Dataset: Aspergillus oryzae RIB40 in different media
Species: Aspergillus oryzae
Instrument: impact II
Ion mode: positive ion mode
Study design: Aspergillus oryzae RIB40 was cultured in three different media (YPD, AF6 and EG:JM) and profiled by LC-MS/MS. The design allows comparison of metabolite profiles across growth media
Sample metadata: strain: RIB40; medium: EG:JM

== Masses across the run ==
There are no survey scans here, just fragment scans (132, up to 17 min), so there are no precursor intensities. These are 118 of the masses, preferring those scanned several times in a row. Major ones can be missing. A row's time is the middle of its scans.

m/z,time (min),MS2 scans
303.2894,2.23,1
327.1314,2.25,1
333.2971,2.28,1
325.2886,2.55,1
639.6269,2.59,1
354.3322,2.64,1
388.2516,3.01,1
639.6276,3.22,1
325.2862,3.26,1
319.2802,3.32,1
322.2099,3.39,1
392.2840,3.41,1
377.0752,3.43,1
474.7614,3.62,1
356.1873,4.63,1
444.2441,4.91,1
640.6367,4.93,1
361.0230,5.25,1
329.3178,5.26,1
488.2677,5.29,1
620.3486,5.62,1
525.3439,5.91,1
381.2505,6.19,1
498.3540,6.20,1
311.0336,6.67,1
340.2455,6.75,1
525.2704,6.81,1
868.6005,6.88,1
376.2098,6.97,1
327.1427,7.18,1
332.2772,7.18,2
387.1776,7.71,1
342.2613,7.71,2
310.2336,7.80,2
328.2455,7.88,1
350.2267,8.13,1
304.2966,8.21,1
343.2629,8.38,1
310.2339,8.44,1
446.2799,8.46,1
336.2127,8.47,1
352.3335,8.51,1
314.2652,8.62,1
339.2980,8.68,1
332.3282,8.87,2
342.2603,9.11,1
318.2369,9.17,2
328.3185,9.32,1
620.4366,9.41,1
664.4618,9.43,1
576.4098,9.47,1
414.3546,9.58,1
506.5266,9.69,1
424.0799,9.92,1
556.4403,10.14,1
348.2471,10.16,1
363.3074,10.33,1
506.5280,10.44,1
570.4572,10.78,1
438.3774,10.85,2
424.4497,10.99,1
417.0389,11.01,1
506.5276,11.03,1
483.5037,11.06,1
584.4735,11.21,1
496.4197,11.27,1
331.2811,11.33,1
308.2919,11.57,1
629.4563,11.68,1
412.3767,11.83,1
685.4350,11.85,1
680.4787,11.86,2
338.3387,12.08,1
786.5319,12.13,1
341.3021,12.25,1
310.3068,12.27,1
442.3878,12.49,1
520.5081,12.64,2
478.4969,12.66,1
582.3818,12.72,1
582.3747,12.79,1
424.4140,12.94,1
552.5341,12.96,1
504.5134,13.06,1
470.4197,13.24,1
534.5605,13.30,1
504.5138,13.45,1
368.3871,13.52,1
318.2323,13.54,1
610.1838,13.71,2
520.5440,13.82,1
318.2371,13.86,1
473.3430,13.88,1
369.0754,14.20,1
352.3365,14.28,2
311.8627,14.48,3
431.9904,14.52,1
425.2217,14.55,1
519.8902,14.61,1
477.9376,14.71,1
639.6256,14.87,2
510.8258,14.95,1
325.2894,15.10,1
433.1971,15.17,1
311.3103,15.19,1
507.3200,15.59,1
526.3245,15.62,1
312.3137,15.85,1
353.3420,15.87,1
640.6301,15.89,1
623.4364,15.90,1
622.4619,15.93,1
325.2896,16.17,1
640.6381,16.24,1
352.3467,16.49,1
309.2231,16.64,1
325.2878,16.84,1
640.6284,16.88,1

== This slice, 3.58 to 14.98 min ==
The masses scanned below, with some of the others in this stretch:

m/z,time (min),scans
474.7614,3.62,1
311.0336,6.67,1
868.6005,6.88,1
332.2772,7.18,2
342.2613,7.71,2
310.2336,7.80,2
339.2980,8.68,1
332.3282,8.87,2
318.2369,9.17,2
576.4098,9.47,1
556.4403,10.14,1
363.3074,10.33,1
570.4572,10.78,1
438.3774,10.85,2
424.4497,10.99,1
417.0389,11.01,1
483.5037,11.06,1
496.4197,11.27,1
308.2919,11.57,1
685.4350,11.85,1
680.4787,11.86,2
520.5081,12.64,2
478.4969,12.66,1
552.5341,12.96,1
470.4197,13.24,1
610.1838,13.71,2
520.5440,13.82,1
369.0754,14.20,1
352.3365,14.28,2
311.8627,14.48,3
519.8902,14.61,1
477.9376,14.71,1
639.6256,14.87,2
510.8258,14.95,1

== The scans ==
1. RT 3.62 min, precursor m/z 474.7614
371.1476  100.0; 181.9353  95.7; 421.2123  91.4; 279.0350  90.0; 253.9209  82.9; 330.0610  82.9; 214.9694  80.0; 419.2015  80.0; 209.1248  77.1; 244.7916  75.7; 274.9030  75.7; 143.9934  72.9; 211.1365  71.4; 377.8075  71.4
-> Likely inorganic or metal-containing ion. (p = 0.65)

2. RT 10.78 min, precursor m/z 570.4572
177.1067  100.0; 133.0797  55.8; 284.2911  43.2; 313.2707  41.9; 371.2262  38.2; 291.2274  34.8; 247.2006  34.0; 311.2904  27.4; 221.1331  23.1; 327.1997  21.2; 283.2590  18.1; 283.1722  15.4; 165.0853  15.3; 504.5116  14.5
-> Best ion formula, uncertain: C29H64NO9+. A better scan would help confirm this. Much of the strong signal is not assigned to this ion.

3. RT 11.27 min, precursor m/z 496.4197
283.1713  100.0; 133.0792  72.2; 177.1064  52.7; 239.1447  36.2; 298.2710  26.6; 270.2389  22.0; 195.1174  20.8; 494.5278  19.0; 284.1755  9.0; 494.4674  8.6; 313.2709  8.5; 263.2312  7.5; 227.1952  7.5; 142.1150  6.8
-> C26H58NO7+; most likely C26H54O7 as [M+NH4]+. No structure assigned. Much of the strong signal is not assigned to this ion.

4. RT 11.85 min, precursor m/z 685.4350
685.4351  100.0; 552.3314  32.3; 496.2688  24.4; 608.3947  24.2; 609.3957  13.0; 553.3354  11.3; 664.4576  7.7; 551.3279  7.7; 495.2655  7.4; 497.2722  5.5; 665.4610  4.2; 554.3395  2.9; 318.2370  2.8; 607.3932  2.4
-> C42H63NaO4P+; most likely C42H63O4P as [M+Na]+. No structure assigned.

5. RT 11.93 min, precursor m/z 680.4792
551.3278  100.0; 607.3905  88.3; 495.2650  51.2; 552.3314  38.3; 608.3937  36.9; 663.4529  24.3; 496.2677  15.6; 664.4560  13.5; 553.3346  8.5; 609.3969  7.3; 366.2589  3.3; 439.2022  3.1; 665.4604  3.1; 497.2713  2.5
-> Appears at about the same time as scan 4, and the two masses fit one molecule, C42H63O4P, as [M+Na]+ there and [M+NH4]+ here. Likely Tris(2,4-di-tert-butylphenyl)phosphate, CC(C)(C)c1ccc(OP(=O)(Oc2ccc(C(C)(C)C)cc2C(C)(C)C)Oc2ccc(C(C)(C)C)cc2C(C)(C)C)c(C(C)(C)C)c1 (C42H63O4P, [M+NH4]+). (p = 0.80). Likely class: Organic phosphoric acids and derivatives.
Candidates for C42H63O4P [M+NH4]+, with the chance of each:
  Tris(2,4-di-tert-butylphenyl)phosphate, CC(C)(C)c1ccc(OP(=O)(Oc2ccc(C(C)(C)C)cc2C(C)(C)C)Oc2ccc(C(C)(C)C)cc2C(C)(C)C)c(C(C)(C)C)c1 (80%)
  none of these (20%)
Peaks:
  663.4529: C42H64O4P+ (NH3 lost)
  607.3905: C38H56O4P+ (C4H11N lost)
  551.3278: C34H48O4P+
  495.2650: C30H40O4P+

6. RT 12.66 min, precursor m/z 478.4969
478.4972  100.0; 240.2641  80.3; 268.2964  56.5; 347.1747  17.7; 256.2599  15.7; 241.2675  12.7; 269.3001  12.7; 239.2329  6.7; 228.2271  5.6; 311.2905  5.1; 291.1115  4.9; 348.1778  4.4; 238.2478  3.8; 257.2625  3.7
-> Best ion formula, uncertain: C32H64NO+. Much of the strong signal is not assigned to this ion.

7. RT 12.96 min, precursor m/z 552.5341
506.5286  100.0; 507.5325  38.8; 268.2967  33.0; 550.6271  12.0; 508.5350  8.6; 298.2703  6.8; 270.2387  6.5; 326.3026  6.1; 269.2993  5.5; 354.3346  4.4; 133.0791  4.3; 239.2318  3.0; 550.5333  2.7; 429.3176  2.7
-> C35H70NO3+; most likely C35H69NO3 as [M+H]+. No structure assigned. (p = 0.77).
Peaks:
  506.5286: C34H68NO+ (CH2O2 lost)

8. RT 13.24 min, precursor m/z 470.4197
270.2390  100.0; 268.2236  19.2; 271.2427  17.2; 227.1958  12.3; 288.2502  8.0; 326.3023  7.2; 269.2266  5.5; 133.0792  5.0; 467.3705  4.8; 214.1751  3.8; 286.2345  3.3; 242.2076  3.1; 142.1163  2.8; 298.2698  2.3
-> The ion is C28H56NO4+. A better scan would help confirm this. Much of the strong signal is not assigned to this ion.

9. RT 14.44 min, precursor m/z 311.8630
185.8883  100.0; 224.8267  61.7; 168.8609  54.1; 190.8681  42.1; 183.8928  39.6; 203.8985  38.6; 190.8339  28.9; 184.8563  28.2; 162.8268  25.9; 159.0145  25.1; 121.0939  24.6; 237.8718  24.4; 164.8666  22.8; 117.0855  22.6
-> Likely inorganic or metal-containing ion. (p = 0.65)

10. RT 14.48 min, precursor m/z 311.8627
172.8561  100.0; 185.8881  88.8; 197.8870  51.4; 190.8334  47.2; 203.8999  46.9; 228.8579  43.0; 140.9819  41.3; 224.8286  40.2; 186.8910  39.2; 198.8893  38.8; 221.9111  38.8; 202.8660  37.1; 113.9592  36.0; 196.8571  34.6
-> Likely inorganic or metal-containing ion. (p = 0.65)

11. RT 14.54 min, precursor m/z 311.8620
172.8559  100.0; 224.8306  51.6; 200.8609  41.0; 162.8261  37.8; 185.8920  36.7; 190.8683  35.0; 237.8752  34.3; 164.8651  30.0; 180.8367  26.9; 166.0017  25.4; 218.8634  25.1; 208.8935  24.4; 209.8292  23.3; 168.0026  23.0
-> Likely inorganic or metal-containing ion. (p = 0.65)

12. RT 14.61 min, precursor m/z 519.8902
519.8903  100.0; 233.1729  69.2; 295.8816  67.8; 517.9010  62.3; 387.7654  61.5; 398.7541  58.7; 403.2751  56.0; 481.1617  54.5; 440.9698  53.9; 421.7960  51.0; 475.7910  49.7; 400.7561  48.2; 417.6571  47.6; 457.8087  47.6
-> Likely inorganic or metal-containing ion. (p = 0.65)

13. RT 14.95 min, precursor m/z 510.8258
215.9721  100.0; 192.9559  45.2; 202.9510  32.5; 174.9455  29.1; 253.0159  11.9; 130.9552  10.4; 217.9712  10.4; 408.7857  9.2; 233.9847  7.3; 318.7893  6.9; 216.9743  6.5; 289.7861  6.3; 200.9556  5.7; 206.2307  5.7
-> Likely inorganic or metal-containing ion. (p = 0.65)

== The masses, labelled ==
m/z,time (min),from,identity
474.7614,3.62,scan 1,probably an inorganic or metal-containing ion
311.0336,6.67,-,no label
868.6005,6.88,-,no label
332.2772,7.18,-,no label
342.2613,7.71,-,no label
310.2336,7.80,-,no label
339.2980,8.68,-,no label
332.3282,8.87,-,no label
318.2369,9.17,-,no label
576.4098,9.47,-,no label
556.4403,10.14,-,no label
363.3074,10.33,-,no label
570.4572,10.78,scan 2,tentatively C29H64NO9+ (the spectrum may be mixed)
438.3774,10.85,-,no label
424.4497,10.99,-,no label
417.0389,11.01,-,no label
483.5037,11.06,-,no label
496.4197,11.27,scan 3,probably C26H54O7 [M+NH4]+ (the spectrum may be mixed)
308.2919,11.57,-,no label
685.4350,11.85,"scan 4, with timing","probably [M+Na]+ of the molecule that gives 680.4787 (likely Tris(2,4-di-tert-butylphenyl)phosphate), usually a lab contaminant"
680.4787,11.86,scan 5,"likely Tris(2,4-di-tert-butylphenyl)phosphate, C42H63O4P [M+NH4]+, usually a lab contaminant"
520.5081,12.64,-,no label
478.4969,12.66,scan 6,tentatively C32H64NO+ (the spectrum may be mixed)
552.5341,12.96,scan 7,probably C35H69NO3 [M+H]+
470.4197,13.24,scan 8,probably C28H56NO4+ (the spectrum may be mixed)
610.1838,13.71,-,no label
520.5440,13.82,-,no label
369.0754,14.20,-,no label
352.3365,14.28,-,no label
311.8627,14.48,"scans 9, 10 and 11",probably an inorganic or metal-containing ion
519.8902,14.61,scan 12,probably an inorganic or metal-containing ion
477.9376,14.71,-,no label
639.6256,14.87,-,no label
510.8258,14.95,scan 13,probably an inorganic or metal-containing ion

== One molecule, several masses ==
- At 11.86 min, 2 masses probably come from one molecule, likely Tris(2,4-di-tert-butylphenyl)phosphate (C42H63O4P), usually a lab contaminant: 680.4787 [M+NH4]+ and 685.4350 [M+Na]+.